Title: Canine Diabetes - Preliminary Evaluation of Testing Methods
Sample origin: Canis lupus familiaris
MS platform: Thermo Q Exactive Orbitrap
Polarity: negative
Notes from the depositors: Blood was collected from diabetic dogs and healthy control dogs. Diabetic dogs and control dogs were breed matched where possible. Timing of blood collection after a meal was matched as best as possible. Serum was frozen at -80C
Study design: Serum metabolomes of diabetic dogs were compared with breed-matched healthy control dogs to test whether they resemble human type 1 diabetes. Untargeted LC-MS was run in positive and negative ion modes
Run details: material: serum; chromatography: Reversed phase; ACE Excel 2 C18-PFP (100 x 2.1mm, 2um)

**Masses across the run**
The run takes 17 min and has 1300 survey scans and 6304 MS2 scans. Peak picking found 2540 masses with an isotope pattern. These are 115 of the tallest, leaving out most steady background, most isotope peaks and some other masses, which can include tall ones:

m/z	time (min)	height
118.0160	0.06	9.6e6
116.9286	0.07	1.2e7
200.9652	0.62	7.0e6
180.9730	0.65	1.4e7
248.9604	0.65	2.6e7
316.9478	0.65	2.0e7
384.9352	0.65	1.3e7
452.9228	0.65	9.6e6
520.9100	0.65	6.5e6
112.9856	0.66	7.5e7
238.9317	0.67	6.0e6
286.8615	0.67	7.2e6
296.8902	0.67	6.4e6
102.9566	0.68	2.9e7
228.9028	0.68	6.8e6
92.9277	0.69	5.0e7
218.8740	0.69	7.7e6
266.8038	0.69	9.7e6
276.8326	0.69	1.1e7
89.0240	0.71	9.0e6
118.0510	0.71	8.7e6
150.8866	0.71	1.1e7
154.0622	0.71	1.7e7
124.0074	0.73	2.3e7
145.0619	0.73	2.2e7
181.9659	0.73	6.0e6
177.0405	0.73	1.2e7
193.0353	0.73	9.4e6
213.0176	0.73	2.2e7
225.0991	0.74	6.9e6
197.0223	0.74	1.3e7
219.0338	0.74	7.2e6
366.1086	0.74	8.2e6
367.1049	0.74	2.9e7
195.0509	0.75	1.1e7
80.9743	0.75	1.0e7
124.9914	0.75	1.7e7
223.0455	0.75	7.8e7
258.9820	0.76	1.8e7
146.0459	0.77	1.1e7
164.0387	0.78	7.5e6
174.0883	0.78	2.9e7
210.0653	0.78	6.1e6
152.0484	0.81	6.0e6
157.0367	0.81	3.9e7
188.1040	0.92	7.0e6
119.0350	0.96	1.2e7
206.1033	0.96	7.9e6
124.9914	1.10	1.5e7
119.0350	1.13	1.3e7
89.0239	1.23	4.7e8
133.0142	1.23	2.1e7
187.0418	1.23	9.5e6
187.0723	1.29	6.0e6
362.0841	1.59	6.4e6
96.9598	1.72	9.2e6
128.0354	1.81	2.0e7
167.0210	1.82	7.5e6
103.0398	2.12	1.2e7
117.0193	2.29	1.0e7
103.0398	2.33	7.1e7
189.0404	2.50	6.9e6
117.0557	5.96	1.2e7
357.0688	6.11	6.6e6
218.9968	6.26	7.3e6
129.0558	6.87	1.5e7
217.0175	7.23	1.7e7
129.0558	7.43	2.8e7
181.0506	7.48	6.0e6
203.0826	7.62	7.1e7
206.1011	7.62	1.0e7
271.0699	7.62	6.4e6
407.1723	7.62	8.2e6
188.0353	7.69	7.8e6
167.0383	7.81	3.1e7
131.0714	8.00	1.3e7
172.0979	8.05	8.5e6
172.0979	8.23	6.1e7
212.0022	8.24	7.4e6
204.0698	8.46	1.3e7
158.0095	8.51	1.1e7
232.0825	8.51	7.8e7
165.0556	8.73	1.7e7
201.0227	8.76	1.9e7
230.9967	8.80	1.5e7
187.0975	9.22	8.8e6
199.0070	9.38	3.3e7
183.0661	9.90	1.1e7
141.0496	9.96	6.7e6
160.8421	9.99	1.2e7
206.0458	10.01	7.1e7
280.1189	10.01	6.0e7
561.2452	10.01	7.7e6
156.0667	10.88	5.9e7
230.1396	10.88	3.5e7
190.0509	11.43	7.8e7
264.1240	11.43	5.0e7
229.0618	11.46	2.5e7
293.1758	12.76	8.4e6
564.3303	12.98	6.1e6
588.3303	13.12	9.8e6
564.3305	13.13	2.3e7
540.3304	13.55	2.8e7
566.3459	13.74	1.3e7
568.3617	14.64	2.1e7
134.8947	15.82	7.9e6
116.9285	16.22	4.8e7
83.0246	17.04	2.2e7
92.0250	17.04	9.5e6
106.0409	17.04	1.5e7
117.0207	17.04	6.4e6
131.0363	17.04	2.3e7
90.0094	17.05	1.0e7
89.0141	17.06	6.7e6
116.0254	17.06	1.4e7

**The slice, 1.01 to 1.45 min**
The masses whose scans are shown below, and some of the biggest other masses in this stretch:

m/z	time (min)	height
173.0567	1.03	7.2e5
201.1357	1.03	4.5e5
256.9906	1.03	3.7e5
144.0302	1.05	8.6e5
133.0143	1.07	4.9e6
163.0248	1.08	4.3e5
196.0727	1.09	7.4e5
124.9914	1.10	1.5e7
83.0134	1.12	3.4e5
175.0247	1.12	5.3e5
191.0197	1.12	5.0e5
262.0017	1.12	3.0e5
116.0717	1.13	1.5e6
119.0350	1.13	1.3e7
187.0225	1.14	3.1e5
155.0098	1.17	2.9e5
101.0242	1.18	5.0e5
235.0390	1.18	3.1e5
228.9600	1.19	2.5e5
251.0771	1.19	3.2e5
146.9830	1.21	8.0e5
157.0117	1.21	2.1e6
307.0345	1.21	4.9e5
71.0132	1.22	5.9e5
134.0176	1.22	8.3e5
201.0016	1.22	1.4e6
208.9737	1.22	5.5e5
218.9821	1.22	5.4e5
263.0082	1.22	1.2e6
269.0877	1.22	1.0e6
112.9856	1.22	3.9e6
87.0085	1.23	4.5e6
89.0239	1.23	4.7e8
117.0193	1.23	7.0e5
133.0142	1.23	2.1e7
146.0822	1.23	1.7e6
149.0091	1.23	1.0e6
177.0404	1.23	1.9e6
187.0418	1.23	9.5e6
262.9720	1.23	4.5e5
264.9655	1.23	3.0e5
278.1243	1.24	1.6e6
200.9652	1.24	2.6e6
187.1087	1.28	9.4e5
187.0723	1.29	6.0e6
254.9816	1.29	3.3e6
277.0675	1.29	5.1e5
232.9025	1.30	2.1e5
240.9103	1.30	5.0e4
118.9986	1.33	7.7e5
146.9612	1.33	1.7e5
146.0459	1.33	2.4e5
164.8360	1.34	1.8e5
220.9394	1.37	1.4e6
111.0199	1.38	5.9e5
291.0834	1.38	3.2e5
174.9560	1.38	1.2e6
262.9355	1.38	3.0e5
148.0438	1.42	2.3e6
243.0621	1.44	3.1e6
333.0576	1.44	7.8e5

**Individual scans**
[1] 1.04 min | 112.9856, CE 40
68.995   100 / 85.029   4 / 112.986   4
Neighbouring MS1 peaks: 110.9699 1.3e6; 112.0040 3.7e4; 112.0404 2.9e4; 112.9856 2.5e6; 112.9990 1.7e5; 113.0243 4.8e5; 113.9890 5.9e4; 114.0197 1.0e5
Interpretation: Likely Trifluoroacetic acid, O=C(O)C(F)(F)F (C2HF3O2, [M-H]-). Likely class: Carboxylic acids and derivatives.
Peak assignments:
68.995 CF3- loss of CO2
112.986 C2F3O2- (precursor)
Ranked candidates for C2HF3O2 [M-H]-:
Trifluoroacetic acid, O=C(O)C(F)(F)F 82%
other 18%

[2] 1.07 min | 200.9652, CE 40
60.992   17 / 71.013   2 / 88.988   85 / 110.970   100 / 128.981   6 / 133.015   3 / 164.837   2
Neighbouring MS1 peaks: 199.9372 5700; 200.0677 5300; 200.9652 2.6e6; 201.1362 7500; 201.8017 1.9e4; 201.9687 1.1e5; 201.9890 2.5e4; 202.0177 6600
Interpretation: Likely inorganic or metal-containing ion.

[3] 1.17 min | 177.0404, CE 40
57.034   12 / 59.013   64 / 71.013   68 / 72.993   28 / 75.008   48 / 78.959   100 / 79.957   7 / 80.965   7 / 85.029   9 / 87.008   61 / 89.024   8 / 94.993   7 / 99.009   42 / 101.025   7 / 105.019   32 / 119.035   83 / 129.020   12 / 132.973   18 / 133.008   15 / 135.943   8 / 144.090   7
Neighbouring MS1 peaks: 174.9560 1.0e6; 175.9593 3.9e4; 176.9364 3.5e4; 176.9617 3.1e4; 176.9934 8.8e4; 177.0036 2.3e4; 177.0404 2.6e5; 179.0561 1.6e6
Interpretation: The ion is C6H9O6-.
Peak assignments:
57.034 C3H5O-
59.013 C2H3O2-
71.013 C3H3O2-
72.993 C2HO3-
75.008 C2H3O3-
85.029 C4H5O2- loss of C2H4O4
87.008 C3H3O3- loss of C3H6O3
89.024 C3H5O3- loss of C3H4O3
99.009 C4H3O3- loss of C2H6O3
101.025 C4H5O3- loss of C2H4O3
105.019 C3H5O4- loss of C3H4O2
119.035 C4H7O4- loss of C2H2O2
129.020 C5H5O4- loss of CH4O2

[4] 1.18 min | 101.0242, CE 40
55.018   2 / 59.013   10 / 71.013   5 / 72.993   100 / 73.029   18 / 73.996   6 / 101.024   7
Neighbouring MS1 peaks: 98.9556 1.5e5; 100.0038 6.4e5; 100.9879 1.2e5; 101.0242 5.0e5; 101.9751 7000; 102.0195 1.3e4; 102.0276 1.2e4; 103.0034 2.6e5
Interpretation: Ion formula probably C4H5O3-.
Peak assignments:
59.013 C2H3O2- loss of C2H2O
71.013 C3H3O2- loss of CH2O
72.993 C2HO3- loss of C2H4
73.029 C3H5O2- loss of CO
101.024 C4H5O3- (precursor)

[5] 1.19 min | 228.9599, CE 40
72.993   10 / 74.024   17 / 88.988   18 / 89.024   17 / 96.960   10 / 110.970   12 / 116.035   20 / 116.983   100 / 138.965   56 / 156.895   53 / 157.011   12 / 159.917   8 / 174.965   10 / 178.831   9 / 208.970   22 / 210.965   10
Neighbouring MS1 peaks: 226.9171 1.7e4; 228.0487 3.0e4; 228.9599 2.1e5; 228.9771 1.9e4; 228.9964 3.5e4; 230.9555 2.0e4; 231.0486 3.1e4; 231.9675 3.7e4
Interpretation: Likely inorganic or metal-containing ion.

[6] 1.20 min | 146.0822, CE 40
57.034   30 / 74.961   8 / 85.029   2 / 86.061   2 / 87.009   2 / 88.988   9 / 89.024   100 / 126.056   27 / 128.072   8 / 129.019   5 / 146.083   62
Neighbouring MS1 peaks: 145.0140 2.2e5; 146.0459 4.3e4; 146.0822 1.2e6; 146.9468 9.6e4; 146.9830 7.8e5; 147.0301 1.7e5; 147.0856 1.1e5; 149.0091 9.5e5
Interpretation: C6H12NO3-; most likely C6H13NO3 as [M-H]-. No structure assigned.
Peak assignments:
57.034 C3H5O- loss of C3H7NO2
89.024 C3H5O3- loss of C3H7N
128.072 C6H10NO2- loss of H2O
146.083 C6H12NO3- (precursor)
Ranked candidates for C6H13NO3 [M-H]-:
Deoxyfuconojirimycin, CC1NCC(O)C(O)C1O 10%
other 90%

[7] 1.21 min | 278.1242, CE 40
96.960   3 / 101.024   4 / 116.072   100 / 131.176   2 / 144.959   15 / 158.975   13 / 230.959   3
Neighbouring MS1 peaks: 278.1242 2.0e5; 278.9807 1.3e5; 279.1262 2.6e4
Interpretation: C11H20NO7-; most likely C11H21NO7 as [M-H]-. No structure assigned.
Peak assignments:
116.072 C5H10NO2-

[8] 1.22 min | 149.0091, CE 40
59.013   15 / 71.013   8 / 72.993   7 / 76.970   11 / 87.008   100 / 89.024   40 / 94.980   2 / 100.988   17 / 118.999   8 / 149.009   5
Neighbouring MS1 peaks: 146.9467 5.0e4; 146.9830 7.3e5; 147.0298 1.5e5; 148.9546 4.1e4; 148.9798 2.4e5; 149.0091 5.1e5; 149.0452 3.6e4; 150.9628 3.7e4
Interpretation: The ion is C4H5O6-.
Peak assignments:
59.013 C2H3O2- loss of C2H2O4
71.013 C3H3O2- loss of CH2O4
72.993 C2HO3- loss of C2H4O3
87.008 C3H3O3- loss of CH2O3
100.988 C3HO4- loss of CH4O2
118.999 C3H3O5- loss of CH2O
149.009 C4H5O6- (precursor)

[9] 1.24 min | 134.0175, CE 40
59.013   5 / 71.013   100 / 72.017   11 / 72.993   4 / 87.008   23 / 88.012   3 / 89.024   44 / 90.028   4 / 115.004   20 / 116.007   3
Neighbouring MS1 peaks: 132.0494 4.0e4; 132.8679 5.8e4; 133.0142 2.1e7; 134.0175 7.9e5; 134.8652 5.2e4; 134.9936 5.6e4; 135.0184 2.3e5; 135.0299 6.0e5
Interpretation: The ion is C4H5O5-. The selected precursor is its M+1 isotope peak.

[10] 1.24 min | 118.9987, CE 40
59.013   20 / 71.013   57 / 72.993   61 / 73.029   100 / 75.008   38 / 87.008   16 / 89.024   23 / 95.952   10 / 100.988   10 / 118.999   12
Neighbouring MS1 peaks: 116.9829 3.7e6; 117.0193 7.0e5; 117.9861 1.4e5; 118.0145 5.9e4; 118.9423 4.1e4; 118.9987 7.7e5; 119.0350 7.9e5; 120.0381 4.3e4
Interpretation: The ion is C3H3O5-. The spectrum may be mixed.

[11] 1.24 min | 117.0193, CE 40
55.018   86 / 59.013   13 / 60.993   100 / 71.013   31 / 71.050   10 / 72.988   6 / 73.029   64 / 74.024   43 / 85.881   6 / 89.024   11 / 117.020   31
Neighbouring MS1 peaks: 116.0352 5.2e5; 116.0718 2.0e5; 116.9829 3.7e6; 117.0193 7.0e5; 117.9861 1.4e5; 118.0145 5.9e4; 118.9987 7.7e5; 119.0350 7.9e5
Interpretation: The ion is C4H5O4-.
Peak assignments:
55.018 C3H3O- loss of CH2O3
59.013 C2H3O2- loss of C2H2O2
60.993 CHO3- loss of C3H4O
71.013 C3H3O2- loss of CH2O2
73.029 C3H5O2- loss of CO2
89.024 C3H5O3- loss of CO
117.020 C4H5O4- (precursor)

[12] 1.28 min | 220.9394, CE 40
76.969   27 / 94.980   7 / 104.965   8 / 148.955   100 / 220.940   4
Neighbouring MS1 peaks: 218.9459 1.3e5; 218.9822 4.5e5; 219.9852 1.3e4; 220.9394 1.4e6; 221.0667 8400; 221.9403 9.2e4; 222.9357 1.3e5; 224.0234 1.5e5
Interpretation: Likely inorganic or metal-containing ion.

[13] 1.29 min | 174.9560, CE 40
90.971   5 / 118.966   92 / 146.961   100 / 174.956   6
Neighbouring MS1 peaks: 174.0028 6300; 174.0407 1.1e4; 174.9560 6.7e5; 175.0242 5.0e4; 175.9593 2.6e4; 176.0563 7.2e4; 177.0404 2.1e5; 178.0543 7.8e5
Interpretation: Reads as calcium adduct ion (CaC3H3O6-).

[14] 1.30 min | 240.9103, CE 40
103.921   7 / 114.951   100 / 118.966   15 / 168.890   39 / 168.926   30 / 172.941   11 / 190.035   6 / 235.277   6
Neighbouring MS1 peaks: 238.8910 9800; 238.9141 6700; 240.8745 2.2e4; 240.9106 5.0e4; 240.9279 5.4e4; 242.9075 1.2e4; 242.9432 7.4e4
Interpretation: Likely inorganic or metal-containing ion. The spectrum may be mixed.

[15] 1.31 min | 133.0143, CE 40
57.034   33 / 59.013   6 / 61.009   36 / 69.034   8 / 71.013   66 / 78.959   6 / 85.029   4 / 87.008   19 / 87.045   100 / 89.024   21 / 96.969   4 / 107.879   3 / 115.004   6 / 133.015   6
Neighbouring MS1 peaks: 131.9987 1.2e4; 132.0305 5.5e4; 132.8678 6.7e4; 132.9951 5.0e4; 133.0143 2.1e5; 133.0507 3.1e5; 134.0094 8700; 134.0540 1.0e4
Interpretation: The ion is C4H5O5-. The spectrum may be mixed.
Peak assignments:
59.013 C2H3O2- loss of C2H2O3
71.013 C3H3O2- loss of CH2O3
87.008 C3H3O3- loss of CH2O2
89.024 C3H5O3- loss of CO2
115.004 C4H3O4- loss of H2O
133.015 C4H5O5- (precursor)

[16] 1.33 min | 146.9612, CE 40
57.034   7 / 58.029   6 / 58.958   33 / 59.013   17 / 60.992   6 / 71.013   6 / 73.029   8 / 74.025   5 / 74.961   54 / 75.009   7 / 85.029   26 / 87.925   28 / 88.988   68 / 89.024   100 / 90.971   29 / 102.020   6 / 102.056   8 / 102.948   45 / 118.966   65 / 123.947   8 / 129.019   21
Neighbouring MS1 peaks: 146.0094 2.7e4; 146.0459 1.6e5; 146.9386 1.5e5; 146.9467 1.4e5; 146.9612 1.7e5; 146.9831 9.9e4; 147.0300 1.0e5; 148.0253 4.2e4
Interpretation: Likely inorganic or metal-containing ion. The spectrum may be mixed.

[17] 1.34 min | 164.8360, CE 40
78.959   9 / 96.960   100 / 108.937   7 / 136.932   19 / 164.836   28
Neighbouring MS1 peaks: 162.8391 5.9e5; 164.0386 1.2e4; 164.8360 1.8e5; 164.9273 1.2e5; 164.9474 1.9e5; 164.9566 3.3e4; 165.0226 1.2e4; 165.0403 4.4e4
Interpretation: Likely inorganic or metal-containing ion. The spectrum may be mixed.

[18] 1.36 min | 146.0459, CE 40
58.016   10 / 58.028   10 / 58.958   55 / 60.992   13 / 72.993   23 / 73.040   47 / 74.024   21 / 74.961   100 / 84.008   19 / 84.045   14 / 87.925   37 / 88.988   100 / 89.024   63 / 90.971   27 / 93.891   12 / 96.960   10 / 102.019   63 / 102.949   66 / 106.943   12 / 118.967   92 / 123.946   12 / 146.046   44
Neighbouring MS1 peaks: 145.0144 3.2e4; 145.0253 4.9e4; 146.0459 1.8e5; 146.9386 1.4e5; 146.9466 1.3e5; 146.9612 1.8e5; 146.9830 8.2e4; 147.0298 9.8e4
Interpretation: C5H8NO4-; most likely C5H9NO4 as [M-H]-. No structure assigned. Some main peaks are unassigned, so the spectrum may be mixed.

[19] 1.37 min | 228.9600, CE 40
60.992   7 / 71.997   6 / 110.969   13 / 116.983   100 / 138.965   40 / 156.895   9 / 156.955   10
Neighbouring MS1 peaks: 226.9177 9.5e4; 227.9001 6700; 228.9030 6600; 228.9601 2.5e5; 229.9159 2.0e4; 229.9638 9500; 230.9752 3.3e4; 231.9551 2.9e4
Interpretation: Likely inorganic or metal-containing ion.

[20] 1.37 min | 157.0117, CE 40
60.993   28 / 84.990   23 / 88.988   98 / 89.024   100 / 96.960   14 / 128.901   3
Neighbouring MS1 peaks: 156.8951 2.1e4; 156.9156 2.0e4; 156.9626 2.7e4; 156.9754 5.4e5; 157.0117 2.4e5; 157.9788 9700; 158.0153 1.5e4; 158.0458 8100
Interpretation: The ion is C4H6NaO5-. This ion alone may not settle the call.
Peak assignments:
60.993 CHO3- loss of C3H5NaO2
84.990 CH2NaO3- loss of C3H4O2
88.988 C2HO4- loss of C2H5NaO
89.024 C3H5O3- loss of CHNaO2

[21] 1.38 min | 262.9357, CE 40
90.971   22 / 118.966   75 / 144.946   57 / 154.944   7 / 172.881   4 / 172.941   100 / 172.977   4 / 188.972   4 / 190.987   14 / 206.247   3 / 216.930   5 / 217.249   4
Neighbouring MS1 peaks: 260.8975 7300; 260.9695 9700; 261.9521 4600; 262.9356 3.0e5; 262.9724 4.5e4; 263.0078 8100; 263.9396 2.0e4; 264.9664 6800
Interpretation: Likely inorganic or metal-containing ion.

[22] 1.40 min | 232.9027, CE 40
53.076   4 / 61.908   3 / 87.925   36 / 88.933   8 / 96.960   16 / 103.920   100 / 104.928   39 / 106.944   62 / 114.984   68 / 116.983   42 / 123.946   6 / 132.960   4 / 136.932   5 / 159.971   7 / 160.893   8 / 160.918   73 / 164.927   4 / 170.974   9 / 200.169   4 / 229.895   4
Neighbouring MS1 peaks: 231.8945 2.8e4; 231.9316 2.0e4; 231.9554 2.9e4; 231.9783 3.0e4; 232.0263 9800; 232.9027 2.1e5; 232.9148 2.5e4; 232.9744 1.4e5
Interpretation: Likely inorganic or metal-containing ion.

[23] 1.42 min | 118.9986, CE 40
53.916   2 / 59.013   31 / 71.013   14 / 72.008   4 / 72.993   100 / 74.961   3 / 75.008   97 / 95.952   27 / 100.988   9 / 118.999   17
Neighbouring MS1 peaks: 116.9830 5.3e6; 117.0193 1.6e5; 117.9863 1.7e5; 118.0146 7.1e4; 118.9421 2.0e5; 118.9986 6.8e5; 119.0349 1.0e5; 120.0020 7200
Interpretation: The ion is C3H3O5-.
Peak assignments:
72.993 C2HO3- loss of CH2O2
75.008 C2H3O3- loss of CO2
100.988 C3HO4- loss of H2O
118.999 C3H3O5- (precursor)

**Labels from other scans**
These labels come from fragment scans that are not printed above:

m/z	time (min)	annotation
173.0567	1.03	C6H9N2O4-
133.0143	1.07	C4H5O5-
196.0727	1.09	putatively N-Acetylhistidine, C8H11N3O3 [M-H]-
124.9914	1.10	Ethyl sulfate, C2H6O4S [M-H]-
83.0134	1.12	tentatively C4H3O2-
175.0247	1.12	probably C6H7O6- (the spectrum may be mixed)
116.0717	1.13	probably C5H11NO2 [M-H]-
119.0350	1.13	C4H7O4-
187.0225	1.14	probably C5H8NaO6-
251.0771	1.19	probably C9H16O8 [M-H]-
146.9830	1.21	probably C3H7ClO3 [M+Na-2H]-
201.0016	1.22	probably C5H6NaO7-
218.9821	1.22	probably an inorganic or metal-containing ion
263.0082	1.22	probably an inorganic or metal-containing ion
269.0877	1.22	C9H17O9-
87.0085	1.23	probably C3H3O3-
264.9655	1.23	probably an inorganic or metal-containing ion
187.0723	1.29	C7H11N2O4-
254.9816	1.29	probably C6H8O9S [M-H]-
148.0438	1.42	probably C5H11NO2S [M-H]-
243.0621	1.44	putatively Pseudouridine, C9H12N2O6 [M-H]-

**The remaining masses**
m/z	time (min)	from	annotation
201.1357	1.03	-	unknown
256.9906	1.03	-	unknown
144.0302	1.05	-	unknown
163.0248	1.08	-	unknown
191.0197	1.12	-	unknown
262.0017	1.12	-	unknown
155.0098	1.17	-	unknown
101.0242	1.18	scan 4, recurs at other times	tentatively C4H5O3- (perhaps background, or a peak's tail)
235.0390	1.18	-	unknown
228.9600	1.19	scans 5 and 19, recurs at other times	probably an inorganic or metal-containing ion (perhaps background, or a peak's tail)
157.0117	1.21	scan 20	probably C4H6NaO5-
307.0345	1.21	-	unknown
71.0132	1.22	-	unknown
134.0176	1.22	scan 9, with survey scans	probably an isotope peak of 133.0142
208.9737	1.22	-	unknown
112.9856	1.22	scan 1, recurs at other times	likely Trifluoroacetic acid, C2HF3O2 [M-H]-, usually a lab contaminant (perhaps background, or a peak's tail)
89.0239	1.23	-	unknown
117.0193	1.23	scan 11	C4H5O4-
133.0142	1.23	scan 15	C4H5O5- (the spectrum may be mixed)
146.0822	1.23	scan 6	probably C6H13NO3 [M-H]-
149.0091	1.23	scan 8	C4H5O6-
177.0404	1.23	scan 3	C6H9O6-
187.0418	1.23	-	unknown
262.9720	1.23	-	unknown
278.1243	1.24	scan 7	probably C11H21NO7 [M-H]-
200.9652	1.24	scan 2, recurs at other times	probably an inorganic or metal-containing ion (perhaps background, or a peak's tail)
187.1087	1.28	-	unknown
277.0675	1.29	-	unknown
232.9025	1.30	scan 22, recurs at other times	probably an inorganic or metal-containing ion (perhaps background, or a peak's tail)
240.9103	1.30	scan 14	probably an inorganic or metal-containing ion
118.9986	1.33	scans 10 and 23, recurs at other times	probably C3H3O5- (the spectrum may be mixed) (perhaps background, or a peak's tail)
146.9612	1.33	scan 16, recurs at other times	probably an inorganic or metal-containing ion (perhaps background, or a peak's tail)
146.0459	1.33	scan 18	probably C5H9NO4 [M-H]- (the spectrum may be mixed)
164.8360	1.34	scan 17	probably an inorganic or metal-containing ion
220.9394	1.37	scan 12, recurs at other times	probably an inorganic or metal-containing ion (perhaps background, or a peak's tail)
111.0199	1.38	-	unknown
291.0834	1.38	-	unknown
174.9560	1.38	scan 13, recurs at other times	probably a calcium adduct ion (perhaps background, or a peak's tail)
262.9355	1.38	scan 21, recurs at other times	probably an inorganic or metal-containing ion (perhaps background, or a peak's tail)
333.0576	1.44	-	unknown